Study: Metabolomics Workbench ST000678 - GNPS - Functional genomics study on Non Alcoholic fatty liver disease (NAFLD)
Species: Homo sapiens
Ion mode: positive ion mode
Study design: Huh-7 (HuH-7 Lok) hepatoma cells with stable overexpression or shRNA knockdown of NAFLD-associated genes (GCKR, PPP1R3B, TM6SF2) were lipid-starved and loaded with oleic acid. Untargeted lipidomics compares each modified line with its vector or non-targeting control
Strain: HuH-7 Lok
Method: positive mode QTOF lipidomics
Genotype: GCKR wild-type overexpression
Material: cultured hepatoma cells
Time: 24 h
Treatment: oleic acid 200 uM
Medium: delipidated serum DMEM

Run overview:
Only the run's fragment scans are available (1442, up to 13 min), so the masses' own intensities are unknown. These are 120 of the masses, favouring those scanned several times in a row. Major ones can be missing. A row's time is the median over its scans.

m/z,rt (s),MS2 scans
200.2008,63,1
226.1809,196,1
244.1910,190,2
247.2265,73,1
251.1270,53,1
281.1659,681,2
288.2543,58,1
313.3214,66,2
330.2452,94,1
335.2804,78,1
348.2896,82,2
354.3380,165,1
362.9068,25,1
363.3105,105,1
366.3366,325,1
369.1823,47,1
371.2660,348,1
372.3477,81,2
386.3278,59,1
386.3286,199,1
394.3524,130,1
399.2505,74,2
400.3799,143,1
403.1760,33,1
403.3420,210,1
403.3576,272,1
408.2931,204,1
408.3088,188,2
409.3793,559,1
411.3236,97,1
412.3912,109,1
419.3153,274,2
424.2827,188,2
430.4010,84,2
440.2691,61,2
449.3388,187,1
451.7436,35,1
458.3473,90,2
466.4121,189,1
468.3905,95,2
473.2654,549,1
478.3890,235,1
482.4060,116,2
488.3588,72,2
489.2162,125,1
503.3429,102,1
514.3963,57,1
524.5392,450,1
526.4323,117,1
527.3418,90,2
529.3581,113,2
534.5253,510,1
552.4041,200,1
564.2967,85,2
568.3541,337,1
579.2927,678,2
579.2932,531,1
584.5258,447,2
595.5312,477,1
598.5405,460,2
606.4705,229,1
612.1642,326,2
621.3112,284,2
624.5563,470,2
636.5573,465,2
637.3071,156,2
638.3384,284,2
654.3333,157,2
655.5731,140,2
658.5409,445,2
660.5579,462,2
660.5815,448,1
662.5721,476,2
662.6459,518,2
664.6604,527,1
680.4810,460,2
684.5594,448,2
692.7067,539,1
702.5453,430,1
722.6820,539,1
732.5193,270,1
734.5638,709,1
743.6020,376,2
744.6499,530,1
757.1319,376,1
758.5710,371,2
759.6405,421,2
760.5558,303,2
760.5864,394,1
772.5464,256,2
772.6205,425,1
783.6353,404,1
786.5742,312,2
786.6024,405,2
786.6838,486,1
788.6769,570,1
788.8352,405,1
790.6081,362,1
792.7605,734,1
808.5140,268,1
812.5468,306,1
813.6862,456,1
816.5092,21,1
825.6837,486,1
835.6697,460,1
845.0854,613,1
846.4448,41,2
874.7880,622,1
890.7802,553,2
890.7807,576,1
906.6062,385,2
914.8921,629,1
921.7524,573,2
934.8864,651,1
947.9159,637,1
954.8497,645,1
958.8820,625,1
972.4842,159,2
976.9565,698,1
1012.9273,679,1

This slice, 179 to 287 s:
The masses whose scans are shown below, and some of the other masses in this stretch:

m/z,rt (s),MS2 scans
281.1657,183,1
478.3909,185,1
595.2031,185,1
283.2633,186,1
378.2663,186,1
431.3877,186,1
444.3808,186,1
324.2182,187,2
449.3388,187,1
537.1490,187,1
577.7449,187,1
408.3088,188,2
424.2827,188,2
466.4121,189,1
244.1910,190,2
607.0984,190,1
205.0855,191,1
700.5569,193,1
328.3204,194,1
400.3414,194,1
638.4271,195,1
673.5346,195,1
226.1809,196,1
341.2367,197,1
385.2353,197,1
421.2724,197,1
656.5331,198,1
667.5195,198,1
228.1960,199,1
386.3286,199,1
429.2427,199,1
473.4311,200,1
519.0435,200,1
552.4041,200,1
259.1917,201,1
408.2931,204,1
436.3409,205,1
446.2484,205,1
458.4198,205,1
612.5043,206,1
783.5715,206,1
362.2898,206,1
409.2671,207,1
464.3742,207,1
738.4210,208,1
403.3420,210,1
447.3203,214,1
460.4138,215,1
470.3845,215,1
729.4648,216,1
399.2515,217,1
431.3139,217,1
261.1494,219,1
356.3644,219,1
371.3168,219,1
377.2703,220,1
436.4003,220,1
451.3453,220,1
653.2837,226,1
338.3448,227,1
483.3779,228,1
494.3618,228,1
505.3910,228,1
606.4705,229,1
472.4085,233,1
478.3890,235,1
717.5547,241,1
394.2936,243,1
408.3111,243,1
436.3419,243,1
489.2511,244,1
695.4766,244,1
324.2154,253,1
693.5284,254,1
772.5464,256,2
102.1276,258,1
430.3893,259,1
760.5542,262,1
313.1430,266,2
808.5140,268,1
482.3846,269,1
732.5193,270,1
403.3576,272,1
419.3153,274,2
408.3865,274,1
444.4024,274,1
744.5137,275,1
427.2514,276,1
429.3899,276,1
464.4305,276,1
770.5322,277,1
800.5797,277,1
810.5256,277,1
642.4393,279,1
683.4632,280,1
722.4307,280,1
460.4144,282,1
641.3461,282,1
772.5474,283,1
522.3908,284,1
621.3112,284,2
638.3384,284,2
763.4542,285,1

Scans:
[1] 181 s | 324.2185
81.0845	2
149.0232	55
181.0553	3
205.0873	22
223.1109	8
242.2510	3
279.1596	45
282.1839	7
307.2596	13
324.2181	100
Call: Neutral losses: C2H7N to 279.1596. Ion formula probably C18H30NO4+. This scan alone may not settle the call.

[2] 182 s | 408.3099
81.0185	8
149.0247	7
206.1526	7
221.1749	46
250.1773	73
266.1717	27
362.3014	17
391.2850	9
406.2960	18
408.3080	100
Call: Ion formula C24H42NO4+; adduct and structure open. This scan alone may not settle the call.

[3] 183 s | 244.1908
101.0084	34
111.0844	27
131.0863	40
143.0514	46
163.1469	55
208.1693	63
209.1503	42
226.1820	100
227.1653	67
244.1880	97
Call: Neutral losses: 2 H2O to 208.1693. Fragments: 208.1693 C13H22NO+, 131.0863 C10H11+. Ion formula C13H26NO3+; adduct and structure open.

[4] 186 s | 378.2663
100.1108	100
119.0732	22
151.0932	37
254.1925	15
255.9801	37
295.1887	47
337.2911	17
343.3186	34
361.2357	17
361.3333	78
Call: Ion formula probably C22H36NO4+. This scan alone may not settle the call.

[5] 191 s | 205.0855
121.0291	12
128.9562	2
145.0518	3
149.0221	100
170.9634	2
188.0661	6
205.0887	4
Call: Neutral losses: C4H8 to 149.0221. Ion formula C12H13O3+; adduct and structure open. This scan alone may not settle the call.

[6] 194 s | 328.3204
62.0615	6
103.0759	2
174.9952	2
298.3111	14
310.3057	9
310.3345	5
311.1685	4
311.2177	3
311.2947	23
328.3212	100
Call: Fragments: 311.2947 C20H39O2+, 298.3111 C19H40NO+, 103.0759 C5H11O2+. Tentatively NAE 18:0, CCCCCCCCCCCCCCCCCC(=O)NCCO or a related isomer (C20H41NO2, [M+H]+).

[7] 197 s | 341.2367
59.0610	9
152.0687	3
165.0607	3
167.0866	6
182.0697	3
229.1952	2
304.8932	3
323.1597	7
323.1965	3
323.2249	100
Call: Probably not a sample metabolite as such: calcium adduct ion, CaC18H37O3+.

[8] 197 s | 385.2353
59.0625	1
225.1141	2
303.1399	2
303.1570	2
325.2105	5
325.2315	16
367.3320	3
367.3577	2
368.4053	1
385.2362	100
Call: Ion formula probably C22H34NaO4+. This ion alone may not settle the call.

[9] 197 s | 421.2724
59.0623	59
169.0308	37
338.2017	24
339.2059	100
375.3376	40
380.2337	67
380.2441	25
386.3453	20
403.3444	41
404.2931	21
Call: Ion formula C23H42KO4+; adduct and structure open. This ion alone may not settle the call.

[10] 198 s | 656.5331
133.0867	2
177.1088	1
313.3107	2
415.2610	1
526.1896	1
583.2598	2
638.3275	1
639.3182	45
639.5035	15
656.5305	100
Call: Neutral losses: NH3 to 639.5035. Fragments with one fitting formula: 133.0867 C6H13O3+. Formula: undetermined. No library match.

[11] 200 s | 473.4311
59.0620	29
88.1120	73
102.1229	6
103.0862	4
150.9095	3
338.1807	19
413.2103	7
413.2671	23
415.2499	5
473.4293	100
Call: Fragments with one fitting formula: 103.0862 C4H11N2O+, 88.1120 C5H14N+. Formula: undetermined. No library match.

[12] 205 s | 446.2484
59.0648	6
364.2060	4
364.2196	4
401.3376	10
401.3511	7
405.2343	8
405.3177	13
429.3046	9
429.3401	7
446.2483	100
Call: Ion formula probably C24H41KNO2S+. This ion alone may not settle the call.

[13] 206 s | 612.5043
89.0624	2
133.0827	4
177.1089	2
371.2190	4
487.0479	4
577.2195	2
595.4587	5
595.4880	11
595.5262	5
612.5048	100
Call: Ion formula probably C32H70NO9+. The call may need more than this one scan.

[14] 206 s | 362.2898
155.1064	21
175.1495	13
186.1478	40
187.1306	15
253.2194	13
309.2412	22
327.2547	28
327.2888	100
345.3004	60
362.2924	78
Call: Formula: undetermined. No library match.

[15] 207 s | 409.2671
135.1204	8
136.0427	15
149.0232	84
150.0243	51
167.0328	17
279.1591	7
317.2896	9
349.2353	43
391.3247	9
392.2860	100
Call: Formula: undetermined. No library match.

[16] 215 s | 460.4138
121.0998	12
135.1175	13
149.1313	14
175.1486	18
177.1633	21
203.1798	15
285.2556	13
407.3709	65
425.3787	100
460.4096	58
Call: Fragments with one fitting formula: 135.1175 C10H15+. Formula: undetermined. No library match.

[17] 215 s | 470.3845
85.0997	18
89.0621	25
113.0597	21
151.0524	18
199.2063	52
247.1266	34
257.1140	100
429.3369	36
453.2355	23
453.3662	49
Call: Fragments with one fitting formula: 113.0597 C6H9O2+. Formula: undetermined. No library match.

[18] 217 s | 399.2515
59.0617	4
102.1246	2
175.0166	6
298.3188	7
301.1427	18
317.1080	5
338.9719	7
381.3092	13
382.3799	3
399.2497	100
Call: Ion formula C23H36NaO4+; adduct and structure open. This ion alone may not settle the call.

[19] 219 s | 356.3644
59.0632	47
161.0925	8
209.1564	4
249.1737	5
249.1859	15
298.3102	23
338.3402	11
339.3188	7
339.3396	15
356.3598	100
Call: Formula: undetermined. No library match.

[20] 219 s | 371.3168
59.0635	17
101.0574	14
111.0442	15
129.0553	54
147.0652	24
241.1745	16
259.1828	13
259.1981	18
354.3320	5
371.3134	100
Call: Ion formula probably C22H43O4+. The call may need more than this one scan.
Structure candidates for C22H42O4 [M+H]+, most likely first:
- Di(2-ethylhexyl) adipate, CCCCC(CC)COC(=O)CCCCC(=O)OCC(CC)CCCC (33%)
- Dioctyl adipate, CCCCCCCCOC(=O)CCCCC(=O)OCCCCCCCC (6%)
- something else (61%)

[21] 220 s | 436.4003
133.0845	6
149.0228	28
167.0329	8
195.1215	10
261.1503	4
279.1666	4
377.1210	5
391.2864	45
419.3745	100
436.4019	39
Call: Neutral losses: NH3 to 419.3745. Assigned product ions: 419.3745 C24H51O5+, 195.1215 C8H19O5+. C24H54NO5+; most likely C24H50O5 as [M+NH4]+. No structure assigned.
Structure candidates for C24H50O5 [M+NH4]+, most likely first:
- 2-[2-[2-(2-hexadecoxyethoxy)ethoxy]ethoxy]ethanol, CCCCCCCCCCCCCCCCOCCOCCOCCOCCO (38%)
- something else (62%)

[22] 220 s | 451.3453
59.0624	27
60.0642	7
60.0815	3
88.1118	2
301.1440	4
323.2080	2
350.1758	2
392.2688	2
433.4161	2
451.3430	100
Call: Fragments with one fitting formula: 88.1118 C5H14N+, 60.0815 C3H10N+. Formula: undetermined. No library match.

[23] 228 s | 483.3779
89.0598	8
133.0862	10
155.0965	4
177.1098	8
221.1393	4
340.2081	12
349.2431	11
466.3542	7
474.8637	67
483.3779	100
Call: Fragments with one fitting formula: 133.0862 C6H13O3+, 89.0598 C4H9O2+. Formula: undetermined. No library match.

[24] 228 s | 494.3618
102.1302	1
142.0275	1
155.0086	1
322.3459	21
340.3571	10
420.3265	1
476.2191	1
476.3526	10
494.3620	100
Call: Ion formula probably C25H53NO6P+. This ion alone may not settle the call.

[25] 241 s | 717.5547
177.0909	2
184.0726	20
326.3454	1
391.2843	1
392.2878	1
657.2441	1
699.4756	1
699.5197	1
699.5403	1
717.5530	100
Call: Fragment formulas: 391.2843 C24H39O4+, 184.0726 C5H15NO4P+, 177.0909 C11H13O2+. A weak lead: SM 34:2;O3, C39H77N2O7P, [M+H]+.

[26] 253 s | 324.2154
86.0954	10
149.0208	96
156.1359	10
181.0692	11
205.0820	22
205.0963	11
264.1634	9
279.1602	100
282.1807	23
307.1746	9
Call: Ion formula probably C18H30NO4+. This scan alone may not settle the call.

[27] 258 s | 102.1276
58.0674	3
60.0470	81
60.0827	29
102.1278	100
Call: Ion formula probably C6H16N+.

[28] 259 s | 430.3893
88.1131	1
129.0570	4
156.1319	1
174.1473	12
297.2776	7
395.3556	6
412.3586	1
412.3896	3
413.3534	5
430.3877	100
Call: Ion formula C25H52NO4+; adduct and structure open. This scan alone may not settle the call.

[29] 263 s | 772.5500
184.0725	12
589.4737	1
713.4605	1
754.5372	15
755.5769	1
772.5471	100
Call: Neutral losses: H2O to 754.5372. Likely the lipid PC 34:3;O (C42H78NO9P, [M+H]+). This ion alone may not settle the call.

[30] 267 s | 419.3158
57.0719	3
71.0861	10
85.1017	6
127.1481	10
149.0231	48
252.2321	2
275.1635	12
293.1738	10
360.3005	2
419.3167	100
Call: Assigned ions: 275.1635 C17H23O3+, 149.0231 C8H5O3+, 71.0861 C5H11+. [M+H]+ of C26H42O4; probably Diisononyl phthalate, CC(C)CCCCCCOC(=O)c1ccccc1C(=O)OCCCCCCC(C)C or a near isomer.

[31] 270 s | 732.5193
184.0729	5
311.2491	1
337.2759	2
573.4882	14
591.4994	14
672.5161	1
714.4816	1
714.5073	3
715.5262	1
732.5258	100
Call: Neutral losses: H2O to 714.5073, C2H8NO4P to 591.4994. Formula: undetermined. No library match.

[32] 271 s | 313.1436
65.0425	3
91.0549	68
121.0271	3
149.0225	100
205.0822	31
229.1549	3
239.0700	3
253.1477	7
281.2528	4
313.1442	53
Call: Tentatively Benzyl butyl phthalate, CCCCOC(=O)c1ccccc1C(=O)OCc1ccccc1 or a related isomer (C19H20O4, [M+H]+). The call may need more than this one scan.

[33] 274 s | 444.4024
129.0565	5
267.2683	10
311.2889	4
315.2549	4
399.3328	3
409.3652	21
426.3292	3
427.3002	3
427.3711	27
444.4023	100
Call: Neutral losses: H2O + NH3 to 409.3652. Formula: undetermined. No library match.

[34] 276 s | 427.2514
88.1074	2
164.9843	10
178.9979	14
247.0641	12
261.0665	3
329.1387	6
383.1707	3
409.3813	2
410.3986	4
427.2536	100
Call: Tentative formulas, best first: C23H39O5S+ 0.12. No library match.

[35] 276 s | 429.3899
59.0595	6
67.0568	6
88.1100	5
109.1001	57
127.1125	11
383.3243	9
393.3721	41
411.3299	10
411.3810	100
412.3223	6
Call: Fragments with one fitting formula: 127.1125 C8H15O+, 59.0595 C2H7N2+. Formula: undetermined. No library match.

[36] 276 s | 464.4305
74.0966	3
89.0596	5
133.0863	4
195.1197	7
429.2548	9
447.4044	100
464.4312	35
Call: Neutral losses: NH3 to 447.4044. Tentatively 2-[2-[2-(2-octadecoxyethoxy)ethoxy]ethoxy]ethanol, CCCCCCCCCCCCCCCCCCOCCOCCOCCOCCO or a related isomer (C26H54O5, [M+NH4]+).

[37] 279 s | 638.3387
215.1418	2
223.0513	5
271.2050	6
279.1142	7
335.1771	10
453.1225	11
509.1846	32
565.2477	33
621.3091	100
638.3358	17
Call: Neutral losses: NH3 to 621.3091. Fragments: 621.3091 C33H51O7P2+, 565.2477 C29H43O7P2+, 509.1846 C25H35O7P2+. Ion formula probably C33H54NO7P2+.
Structure candidates for C33H50O7P2 [M+NH4]+, most likely first:
- CC(C)(C)c1ccc(OP2OCC3(CO2)COP(=O)(Oc2ccc(C(C)(C)C)cc2C(C)(C)C)OC3)c(C(C)(C)C)c1 (39%)
- something else (61%)

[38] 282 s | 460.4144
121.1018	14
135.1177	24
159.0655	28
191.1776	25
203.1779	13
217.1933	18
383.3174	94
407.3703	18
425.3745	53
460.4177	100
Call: Fragments with one fitting formula: 121.1018 C9H13+. Formula: undetermined. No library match.

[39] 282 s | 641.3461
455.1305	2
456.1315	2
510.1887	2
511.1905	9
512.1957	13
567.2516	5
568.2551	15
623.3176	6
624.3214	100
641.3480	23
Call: Formula: undetermined. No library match.

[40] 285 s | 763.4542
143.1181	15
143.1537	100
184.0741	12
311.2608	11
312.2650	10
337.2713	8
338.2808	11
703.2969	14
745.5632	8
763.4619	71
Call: Fragments with one fitting formula: 143.1537 C8H19N2+, 143.1181 C7H15N2O+. Formula: undetermined. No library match.

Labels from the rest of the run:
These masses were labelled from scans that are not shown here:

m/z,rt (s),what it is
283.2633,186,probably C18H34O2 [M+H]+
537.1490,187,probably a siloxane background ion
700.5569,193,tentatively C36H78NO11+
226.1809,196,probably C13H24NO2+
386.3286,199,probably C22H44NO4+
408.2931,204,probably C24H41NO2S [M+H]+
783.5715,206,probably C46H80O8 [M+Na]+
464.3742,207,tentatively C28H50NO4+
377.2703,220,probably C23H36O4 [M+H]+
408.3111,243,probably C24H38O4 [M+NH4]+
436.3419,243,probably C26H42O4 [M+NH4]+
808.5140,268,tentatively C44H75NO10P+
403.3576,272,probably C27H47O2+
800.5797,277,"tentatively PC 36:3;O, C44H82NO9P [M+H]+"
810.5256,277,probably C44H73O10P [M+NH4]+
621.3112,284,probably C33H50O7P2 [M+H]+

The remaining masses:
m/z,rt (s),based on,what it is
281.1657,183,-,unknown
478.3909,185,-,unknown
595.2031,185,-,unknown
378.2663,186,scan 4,tentatively C22H36NO4+
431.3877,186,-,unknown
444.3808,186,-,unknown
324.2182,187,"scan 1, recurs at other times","tentatively C18H30NO4+ (perhaps background, or a peak's tail)"
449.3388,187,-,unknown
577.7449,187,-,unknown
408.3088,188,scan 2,probably C24H42NO4+
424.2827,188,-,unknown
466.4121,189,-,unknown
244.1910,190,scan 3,probably C13H26NO3+
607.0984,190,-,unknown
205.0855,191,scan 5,probably C12H13O3+
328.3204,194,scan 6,"tentatively NAE 18:0 or an isomer, C20H41NO2 [M+H]+"
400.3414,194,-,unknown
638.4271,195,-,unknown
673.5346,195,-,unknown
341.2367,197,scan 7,probably a calcium adduct ion
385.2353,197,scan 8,tentatively C22H34NaO4+
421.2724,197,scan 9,probably C23H42KO4+
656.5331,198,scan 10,unknown
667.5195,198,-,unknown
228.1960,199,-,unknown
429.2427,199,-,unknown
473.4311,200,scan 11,unknown
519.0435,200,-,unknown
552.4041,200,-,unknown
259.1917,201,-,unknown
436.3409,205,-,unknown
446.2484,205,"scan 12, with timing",probably [M+K]+ of the molecule that gives 408.2931 (C24H41NO2S)
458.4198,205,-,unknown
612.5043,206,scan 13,tentatively C32H70NO9+
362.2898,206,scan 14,unknown
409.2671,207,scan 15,unknown
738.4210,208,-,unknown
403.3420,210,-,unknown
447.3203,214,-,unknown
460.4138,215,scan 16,unknown
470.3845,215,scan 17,unknown
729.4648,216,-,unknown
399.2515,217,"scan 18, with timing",probably [M+Na]+ of the molecule that gives 377.2703 (C23H36O4)
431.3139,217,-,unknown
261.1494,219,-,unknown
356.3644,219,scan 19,unknown
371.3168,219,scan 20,tentatively C22H43O4+
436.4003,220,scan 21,probably C24H50O5 [M+NH4]+
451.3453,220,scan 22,unknown
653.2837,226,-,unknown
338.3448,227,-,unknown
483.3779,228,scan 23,unknown
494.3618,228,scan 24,tentatively C25H53NO6P+
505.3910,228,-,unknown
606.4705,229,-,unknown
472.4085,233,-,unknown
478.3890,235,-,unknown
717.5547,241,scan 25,"tentatively SM 34:2;O3, C39H77N2O7P [M+H]+"
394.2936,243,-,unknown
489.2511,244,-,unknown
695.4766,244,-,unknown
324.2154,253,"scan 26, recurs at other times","tentatively C18H30NO4+ (perhaps background, or a peak's tail)"
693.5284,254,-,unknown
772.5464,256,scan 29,"likely PC 34:3;O, C42H78NO9P [M+H]+"
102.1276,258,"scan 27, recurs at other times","tentatively C6H16N+ (perhaps background, or a peak's tail)"
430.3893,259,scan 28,probably C25H52NO4+
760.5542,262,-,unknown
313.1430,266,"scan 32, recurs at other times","tentatively Benzyl butyl phthalate or an isomer, C19H20O4 [M+H]+, usually a lab contaminant (perhaps background, or a peak's tail)"
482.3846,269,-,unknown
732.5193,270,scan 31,unknown
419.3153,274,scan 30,"likely Diisononyl phthalate or an isomer, C26H42O4 [M+H]+, usually a lab contaminant"
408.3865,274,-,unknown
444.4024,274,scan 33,unknown
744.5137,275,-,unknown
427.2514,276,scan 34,unknown
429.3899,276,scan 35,unknown
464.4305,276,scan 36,"tentatively 2-[2-[2-(2-octadecoxyethoxy)ethoxy]ethoxy]ethanol or an isomer, C26H54O5 [M+NH4]+, usually a lab contaminant"
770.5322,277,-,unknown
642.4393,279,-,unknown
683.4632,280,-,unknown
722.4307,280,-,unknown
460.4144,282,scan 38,unknown
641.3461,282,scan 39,unknown
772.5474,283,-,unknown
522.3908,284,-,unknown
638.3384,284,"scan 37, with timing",probably [M+NH4]+ of the molecule that gives 621.3112 (C33H50O7P2)
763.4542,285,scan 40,unknown

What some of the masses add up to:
- At 204 s, 2 masses probably come from one molecule, C24H41NO2S: 408.2931 [M+H]+ and 446.2484 [M+K]+.
- At 220 s, 2 masses probably come from one molecule, C23H36O4: 377.2703 [M+H]+ and 399.2515 [M+Na]+.
- At 284 s, 2 masses probably come from one molecule, C33H50O7P2: 621.3112 [M+H]+ and 638.3384 [M+NH4]+.